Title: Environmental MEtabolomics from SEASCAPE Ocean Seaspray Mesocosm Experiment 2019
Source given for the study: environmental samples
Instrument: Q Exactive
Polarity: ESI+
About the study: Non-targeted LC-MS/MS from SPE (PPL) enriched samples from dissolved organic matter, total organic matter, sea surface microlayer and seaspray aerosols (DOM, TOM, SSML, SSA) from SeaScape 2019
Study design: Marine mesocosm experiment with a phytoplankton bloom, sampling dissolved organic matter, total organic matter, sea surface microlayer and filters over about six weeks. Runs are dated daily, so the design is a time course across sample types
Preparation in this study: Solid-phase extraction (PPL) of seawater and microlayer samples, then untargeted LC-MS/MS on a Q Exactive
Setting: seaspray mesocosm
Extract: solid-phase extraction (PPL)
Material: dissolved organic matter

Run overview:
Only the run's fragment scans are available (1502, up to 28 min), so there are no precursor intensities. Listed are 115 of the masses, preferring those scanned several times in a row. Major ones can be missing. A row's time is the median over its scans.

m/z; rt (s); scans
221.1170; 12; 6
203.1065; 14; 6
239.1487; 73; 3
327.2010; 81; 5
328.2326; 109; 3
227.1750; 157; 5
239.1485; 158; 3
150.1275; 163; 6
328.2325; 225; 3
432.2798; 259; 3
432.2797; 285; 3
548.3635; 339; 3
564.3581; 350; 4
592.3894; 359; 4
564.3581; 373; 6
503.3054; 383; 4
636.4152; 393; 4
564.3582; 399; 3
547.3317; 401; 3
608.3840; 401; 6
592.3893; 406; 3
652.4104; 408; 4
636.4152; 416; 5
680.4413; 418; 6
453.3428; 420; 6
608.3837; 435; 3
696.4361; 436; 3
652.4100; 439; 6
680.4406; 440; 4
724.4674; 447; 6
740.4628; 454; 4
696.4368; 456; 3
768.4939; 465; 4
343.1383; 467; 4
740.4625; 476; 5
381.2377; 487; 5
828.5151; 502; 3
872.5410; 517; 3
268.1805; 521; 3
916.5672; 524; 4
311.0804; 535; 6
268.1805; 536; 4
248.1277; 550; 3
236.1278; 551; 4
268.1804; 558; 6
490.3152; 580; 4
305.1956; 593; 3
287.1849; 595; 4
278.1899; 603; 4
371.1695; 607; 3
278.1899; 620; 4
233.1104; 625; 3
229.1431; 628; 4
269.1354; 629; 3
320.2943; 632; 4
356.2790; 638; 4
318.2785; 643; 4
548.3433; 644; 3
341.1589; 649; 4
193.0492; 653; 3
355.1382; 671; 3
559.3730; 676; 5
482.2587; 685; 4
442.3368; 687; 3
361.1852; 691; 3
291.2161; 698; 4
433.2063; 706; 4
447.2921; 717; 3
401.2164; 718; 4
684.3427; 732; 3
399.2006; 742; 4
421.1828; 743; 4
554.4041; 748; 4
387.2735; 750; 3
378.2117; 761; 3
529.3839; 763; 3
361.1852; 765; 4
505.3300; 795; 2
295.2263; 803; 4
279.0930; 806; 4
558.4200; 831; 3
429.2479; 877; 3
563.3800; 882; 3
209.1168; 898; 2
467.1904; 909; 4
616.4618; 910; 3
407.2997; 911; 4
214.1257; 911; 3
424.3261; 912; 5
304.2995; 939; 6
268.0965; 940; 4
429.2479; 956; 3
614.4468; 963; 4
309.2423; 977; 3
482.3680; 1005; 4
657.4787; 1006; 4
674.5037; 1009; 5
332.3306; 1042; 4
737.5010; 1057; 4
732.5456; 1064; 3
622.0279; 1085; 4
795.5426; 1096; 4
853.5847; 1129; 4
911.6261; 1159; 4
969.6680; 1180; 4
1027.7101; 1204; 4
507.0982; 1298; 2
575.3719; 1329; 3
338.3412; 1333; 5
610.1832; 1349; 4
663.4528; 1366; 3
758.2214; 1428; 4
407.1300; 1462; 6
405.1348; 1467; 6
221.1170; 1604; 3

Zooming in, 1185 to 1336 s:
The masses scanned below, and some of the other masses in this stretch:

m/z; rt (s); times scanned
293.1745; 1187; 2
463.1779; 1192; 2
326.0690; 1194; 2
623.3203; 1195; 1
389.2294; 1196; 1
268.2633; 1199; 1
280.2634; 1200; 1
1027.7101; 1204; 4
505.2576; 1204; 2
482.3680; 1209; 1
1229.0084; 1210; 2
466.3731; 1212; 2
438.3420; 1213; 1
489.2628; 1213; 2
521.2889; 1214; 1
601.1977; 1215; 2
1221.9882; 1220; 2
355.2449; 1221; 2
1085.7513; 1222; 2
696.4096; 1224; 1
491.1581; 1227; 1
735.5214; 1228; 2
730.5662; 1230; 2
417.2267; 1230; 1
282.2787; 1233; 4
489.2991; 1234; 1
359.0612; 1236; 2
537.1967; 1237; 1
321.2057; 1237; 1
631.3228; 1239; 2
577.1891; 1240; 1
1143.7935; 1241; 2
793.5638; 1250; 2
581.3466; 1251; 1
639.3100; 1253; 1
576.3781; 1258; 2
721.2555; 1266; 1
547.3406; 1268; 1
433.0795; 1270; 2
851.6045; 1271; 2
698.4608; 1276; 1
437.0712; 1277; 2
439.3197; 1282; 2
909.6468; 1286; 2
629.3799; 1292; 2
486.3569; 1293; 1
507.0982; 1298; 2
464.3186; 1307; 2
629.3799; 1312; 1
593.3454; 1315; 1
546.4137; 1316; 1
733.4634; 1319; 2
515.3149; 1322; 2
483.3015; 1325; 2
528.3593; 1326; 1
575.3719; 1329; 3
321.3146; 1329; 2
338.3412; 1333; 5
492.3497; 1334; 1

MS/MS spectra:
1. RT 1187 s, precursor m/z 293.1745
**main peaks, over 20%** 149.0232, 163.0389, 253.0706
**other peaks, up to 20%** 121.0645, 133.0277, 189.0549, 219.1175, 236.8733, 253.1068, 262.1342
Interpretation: C17H25O4+; most likely C17H24O4 as [M+H]+. No structure assigned. Class: Benzene and substituted derivatives.
Peaks:
- 121.0645: C8H9O+ (loss of C9H16O3)
- 133.0277: C8H5O2+ (loss of C9H20O2)
- 149.0232: C8H5O3+ (loss of C9H20O)
- 163.0389: C9H7O3+ (loss of C8H18O)

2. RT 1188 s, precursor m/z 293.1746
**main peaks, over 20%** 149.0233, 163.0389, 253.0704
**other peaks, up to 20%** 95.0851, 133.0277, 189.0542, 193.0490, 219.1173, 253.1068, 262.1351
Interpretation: C17H25O4+; most likely C17H24O4 as [M+H]+. No structure assigned. Class: Benzene and substituted derivatives.
Structure candidates for C17H24O4 [M+H]+, most likely first:
- 0.14 CCCCCCCCOC(=O)c1ccccc1C(=O)OC
- 0.05 monoisononyl phthalate, CC(C)CCCCCCOC(=O)c1ccccc1C(=O)O
- 0.04 Methyl 2-ethylhexyl phthalate, CCCCC(CC)COC(=O)c1ccccc1C(=O)OC
- 0.03 1-O-butyl 2-O-pentyl benzene-1,2-dicarboxylate, CCCCCOC(=O)c1ccccc1C(=O)OCCCC
- 0.03 2-nonoxycarbonylbenzoic acid, CCCCCCCCCOC(=O)c1ccccc1C(=O)O
- 0.71 other
Peaks:
- 95.0851: C7H11+ (loss of C10H14O4)
- 133.0277: C8H5O2+ (loss of C9H20O2)
- 149.0233: C8H5O3+ (loss of C9H20O)
- 163.0389: C9H7O3+ (loss of C8H18O)
- 193.0490: C10H9O4+ (loss of C7H16)

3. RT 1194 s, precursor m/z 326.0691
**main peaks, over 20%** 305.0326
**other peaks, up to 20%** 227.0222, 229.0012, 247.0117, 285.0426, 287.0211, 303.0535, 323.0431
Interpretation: Reads as metal adduct ion.

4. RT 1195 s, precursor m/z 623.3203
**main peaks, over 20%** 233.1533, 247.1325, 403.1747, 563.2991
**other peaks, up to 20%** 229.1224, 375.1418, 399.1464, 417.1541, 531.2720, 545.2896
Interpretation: Neutral losses: C2H4O2 to 563.2991. Ranked ion formulas (unconfirmed): C36H47O9+ 0.75. Top candidate: [M+H]+ of C36H46O9. If C36H47O9+: peaks explained: 563.2991 C34H43O7+, 531.2720 C33H39O6+, 417.1541 C22H25O8+, 403.1747 C22H27O7+, 247.1325 C15H19O3+, 233.1533 C15H21O2+, 229.1224 C15H17O2+.

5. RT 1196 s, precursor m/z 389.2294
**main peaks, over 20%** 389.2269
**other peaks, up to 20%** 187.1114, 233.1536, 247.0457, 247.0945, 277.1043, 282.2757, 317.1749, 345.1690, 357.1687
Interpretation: Best ion formula, uncertain: C21H34NaO5+. A better scan would help confirm this.
Peaks:
- 187.1114: C13H15O+
- 233.1536: C15H21O2+ (loss of C6H13NaO3)
- 247.0945: C12H16NaO4+ (loss of C9H18O)
- 277.1043: C13H18NaO5+ (loss of C8H16)
- 389.2269: C21H34NaO5+ (precursor)

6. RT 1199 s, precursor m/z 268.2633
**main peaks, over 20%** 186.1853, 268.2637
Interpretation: C17H34NO+; most likely C17H33NO as [M+H]+. No structure assigned.
Structure candidates for C17H33NO [M+H]+, most likely first:
- 0.37 N-cyclohexylundecanamide, CCCCCCCCCCC(=O)NC1CCCCC1
- 0.10 N-[(1R,3S)-3-methylcyclopentyl]undecanamide, CCCCCCCCCCC(=O)NC1CCC(C)C1
- 0.53 other
Peaks:
- 186.1853: C11H24NO+ (loss of C6H10)
- 268.2637: C17H34NO+ (precursor)

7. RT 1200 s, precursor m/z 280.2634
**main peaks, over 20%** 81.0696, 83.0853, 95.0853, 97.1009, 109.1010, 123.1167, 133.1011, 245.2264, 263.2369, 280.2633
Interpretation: Likely the lipid FA 18:2 amide (C18H33NO, [M+H]+).
Peaks:
- 81.0696: C6H9+ (loss of C12H25NO)
- 83.0853: C6H11+ (loss of C12H23NO)
- 95.0853: C7H11+ (loss of C11H23NO)
- 97.1009: C7H13+ (loss of C11H21NO)
- 109.1010: C8H13+ (loss of C10H21NO)
- 123.1167: C9H15+ (loss of C9H19NO)
- 133.1011: C10H13+
- 245.2264: C18H29+ (loss of H2O + NH3)
- 263.2369: C18H31O+ (loss of NH3)
- 280.2633: C18H34NO+ (precursor)

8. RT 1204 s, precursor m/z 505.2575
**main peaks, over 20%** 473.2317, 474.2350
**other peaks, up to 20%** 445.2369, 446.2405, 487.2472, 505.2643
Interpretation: Best ion formula, uncertain: C31H37O6+.
Peaks:
- 445.2369: C29H33O4+ (loss of C2H4O2)
- 473.2317: C30H33O5+ (loss of CH4O)

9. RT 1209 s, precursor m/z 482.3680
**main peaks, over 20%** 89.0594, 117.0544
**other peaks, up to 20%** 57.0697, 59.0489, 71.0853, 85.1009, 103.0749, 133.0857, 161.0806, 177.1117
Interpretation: C24H52NO8+; most likely C24H48O8 as [M+NH4]+. No structure assigned. Class: Carboxylic acids and derivatives.
Structure candidates for C24H48O8 [M+NH4]+, most likely first:
- 0.17 CCCCCCCCCCCOCCOCCOCCOCCOCCOCC(=O)OC (in silico)
- 0.83 other
Peaks:
- 59.0489: C3H7O+
- 71.0853: C5H11+
- 85.1009: C6H13+
- 89.0594: C4H9O2+
- 117.0544: C5H9O3+
- 133.0857: C6H13O3+
- 161.0806: C7H13O4+

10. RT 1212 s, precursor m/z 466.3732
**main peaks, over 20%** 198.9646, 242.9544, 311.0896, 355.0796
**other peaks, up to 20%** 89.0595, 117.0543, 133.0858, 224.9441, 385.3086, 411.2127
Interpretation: Ion formula C24H52NO7+; adduct and structure open. A better scan would help confirm this. Some main peaks are unassigned, so the spectrum may be mixed.

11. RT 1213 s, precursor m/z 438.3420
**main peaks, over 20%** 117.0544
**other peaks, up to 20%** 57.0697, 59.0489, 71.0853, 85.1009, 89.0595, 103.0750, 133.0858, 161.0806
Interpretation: C22H48NO7+; most likely C22H44O7 as [M+NH4]+. No structure assigned.
Structure candidates for C22H44O7 [M+NH4]+, most likely first:
- 0.17 CCCCCCCCCCCOCCOCCOCCOCCOCC(=O)OC (in silico)
- 0.83 other
Peaks:
- 57.0697: C4H9+
- 59.0489: C3H7O+
- 71.0853: C5H11+
- 85.1009: C6H13+
- 89.0595: C4H9O2+
- 117.0544: C5H9O3+
- 133.0858: C6H13O3+

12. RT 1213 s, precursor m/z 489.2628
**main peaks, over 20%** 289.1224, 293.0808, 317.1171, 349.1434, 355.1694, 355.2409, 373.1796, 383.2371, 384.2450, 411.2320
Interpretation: The ion is best explained as C31H37O5+.
Peaks:
- 289.1224: C20H17O2+
- 293.0808: C18H13O4+ (loss of C13H24O)
- 317.1171: C21H17O3+ (loss of C10H20O2)
- 349.1434: C22H21O4+ (loss of C9H16O)
- 355.1694: C25H23O2+ (loss of C6H14O3)
- 355.2409: C27H31+ (loss of C4H6O5)
- 373.1796: C25H25O3+ (loss of C6H12O2)
- 383.2371: C28H31O+ (loss of C3H6O4)
- 384.2450: C28H32O+•
- 411.2320: C29H31O2+ (loss of C2H6O3)

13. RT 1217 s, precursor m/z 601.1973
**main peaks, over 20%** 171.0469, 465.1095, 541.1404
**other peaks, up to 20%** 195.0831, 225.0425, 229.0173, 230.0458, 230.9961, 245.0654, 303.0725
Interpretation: Level 4: C26H29FN8O6S | [M+H]+.
Peaks:
- 171.0469: C8H11O2S+
- 225.0425: C7H13O6S+
- 541.1404: C23H22FN8O5S+ (loss of C3H8O)

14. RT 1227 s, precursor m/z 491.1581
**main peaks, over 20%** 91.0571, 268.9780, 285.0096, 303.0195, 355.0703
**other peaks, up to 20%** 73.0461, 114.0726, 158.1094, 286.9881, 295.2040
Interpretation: Reads as siloxane background ion.

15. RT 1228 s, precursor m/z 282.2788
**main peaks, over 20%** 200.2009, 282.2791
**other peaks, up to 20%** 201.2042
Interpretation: C18H36NO+; most likely C18H35NO as [M+H]+. No structure assigned.
Structure candidates for C18H35NO [M+H]+, most likely first:
- 0.46 N-cyclohexyldodecanamide, CCCCCCCCCCCC(=O)NC1CCCCC1
- 0.54 other
Peaks:
- 200.2009: C12H26NO+ (loss of C6H10)
- 282.2791: C18H36NO+ (precursor)

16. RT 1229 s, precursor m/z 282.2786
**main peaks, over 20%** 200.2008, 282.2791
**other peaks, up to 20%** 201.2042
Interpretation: C18H36NO+; most likely C18H35NO as [M+H]+. No structure assigned.
Structure candidates for C18H35NO [M+H]+, most likely first:
- 0.46 N-cyclohexyldodecanamide, CCCCCCCCCCCC(=O)NC1CCCCC1
- 0.54 other
Peaks:
- 200.2008: C12H26NO+ (loss of C6H10)
- 282.2791: C18H36NO+ (precursor)

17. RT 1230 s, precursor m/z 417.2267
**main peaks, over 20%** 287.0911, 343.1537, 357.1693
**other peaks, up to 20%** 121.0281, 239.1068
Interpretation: Ion formula C24H33O6+; adduct and structure open.
Peaks:
- 287.0911: C16H15O5+ (loss of C8H18O)
- 343.1537: C20H23O5+ (loss of C4H10O)
- 357.1693: C21H25O5+ (loss of C3H8O)

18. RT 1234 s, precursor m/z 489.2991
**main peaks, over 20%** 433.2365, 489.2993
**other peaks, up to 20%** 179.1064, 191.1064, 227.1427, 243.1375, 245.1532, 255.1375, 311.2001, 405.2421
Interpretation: Best ion formula, uncertain: C32H41O4+.
Peaks:
- 179.1064: C11H15O2+
- 191.1064: C12H15O2+
- 227.1427: C16H19O+
- 243.1375: C16H19O2+
- 245.1532: C16H21O2+
- 255.1375: C17H19O2+
- 311.2001: C21H27O2+ (loss of C11H14O2)
- 405.2421: C27H33O3+ (loss of C5H8O)
- 433.2365: C28H33O4+ (loss of C4H8)
- 489.2993: C32H41O4+ (precursor)

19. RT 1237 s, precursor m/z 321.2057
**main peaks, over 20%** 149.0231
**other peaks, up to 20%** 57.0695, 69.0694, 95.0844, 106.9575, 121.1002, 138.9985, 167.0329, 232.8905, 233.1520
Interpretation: Best ion formula, uncertain: C19H29O4+. A better scan would help confirm this.
Structure candidates for C19H28O4 [M+H]+, most likely first:
- 0.08 2-undecoxycarbonylbenzoic acid, CCCCCCCCCCCOC(=O)c1ccccc1C(=O)O
- 0.03 2-(2,8-dimethylnonan-4-yloxycarbonyl)benzoic acid, CC(C)CCCC(CC(C)C)OC(=O)c1ccccc1C(=O)O
- 0.89 other
Peaks:
- 121.1002: C9H13+
- 149.0231: C8H5O3+ (loss of C11H24O)
- 167.0329: C8H7O4+ (loss of C11H22)

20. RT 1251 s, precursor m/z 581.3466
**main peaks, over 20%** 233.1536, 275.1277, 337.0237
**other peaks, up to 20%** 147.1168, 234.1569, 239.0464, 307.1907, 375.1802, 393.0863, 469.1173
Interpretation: Best ion formula, uncertain: C35H49O7+.
Peaks:
- 147.1168: C11H15+
- 233.1536: C15H21O2+
- 275.1277: C16H19O4+
- 307.1907: C18H27O4+
- 375.1802: C21H27O6+

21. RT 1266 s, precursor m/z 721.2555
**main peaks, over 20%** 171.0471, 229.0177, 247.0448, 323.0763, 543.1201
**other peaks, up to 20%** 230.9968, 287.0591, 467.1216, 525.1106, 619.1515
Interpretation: Ranked ion formulas (unconfirmed): C33H45N4O10S2+ 0.11.

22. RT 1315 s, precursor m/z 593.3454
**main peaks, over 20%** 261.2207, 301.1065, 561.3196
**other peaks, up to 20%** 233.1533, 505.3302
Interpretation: Neutral losses: CH4O to 561.3196. Ranked ion formulas (unconfirmed): C36H49O7+ 0.54. Top candidate: [M+H]+ of C36H48O7. If C36H49O7+: assigned product ions: 561.3196 C35H45O6+, 505.3302 C33H45O4+, 301.1065 C17H17O5+, 261.2207 C18H29O+, 233.1533 C15H21O2+.

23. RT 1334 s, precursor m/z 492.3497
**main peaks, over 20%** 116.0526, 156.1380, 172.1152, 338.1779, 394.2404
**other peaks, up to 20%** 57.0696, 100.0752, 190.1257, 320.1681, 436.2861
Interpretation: Ion formula C29H50NO3S+; adduct and structure open.
Peaks:
- 57.0696: C4H9+
- 100.0752: C5H10NO+
- 116.0526: C5H10NS+
- 156.1380: C9H18NO+
- 172.1152: C9H18NS+
- 190.1257: C9H20NOS+
- 320.1681: C18H26NO2S+ (loss of C11H24O)
- 338.1779: C18H28NO3S+ (loss of C11H22)
- 394.2404: C22H36NO3S+ (loss of C7H14)
- 436.2861: C25H42NO3S+ (loss of C4H8)

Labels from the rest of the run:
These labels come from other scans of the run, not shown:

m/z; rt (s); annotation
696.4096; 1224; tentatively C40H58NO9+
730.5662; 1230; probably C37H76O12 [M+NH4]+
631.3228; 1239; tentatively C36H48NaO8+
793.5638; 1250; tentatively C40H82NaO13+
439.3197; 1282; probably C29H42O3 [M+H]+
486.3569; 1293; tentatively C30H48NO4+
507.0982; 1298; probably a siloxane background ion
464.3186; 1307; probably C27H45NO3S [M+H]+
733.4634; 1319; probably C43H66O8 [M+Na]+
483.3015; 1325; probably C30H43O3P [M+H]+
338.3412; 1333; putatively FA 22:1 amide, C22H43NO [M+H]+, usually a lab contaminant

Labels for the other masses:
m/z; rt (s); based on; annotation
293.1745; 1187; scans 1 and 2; probably C17H24O4 [M+H]+
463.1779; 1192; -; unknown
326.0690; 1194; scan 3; probably a metal adduct ion
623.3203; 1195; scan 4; unknown
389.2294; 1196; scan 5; tentatively C21H34NaO5+
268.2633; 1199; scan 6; probably C17H33NO [M+H]+
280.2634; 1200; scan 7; likely FA 18:2 amide, C18H33NO [M+H]+
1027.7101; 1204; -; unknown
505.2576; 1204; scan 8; tentatively C31H37O6+
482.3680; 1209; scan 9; probably C24H48O8 [M+NH4]+
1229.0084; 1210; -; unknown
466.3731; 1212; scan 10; probably C24H52NO7+ (the spectrum may be mixed)
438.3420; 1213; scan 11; probably C22H44O7 [M+NH4]+
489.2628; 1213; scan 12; C31H37O5+
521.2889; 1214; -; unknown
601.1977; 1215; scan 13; probably C26H29FN8O6S [M+H]+
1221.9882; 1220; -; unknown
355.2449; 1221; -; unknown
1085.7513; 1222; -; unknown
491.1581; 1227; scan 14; probably a siloxane background ion
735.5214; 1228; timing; probably [M+Na]+ of the molecule that gives 730.5662 (C37H76O12)
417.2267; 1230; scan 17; C24H33O6+
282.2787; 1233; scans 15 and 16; probably C18H35NO [M+H]+
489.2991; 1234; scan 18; tentatively C32H41O4+
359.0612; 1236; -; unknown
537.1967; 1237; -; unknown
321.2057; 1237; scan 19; tentatively C19H29O4+
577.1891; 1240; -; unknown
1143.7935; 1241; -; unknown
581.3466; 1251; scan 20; tentatively C35H49O7+
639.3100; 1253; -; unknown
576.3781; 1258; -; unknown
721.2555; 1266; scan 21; unknown
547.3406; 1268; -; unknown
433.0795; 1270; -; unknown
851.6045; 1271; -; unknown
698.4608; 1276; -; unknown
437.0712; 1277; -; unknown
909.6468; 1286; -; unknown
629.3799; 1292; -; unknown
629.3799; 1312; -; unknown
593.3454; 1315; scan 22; unknown
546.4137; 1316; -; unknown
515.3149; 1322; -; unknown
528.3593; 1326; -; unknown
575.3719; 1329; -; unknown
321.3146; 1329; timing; probably [M+H-NH3]+ of the molecule that gives 338.3412 (putatively FA 22:1 amide), usually a lab contaminant
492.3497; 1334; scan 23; C29H50NO3S+

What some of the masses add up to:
- At 1230 s, 2 masses probably come from one molecule, C37H76O12: 730.5662 [M+NH4]+ and 735.5214 [M+Na]+.
- At 1333 s, 2 masses probably come from one molecule, putatively FA 22:1 amide (C22H43NO), usually a lab contaminant: 338.3412 [M+H]+ and 321.3146 [M+H-NH3]+.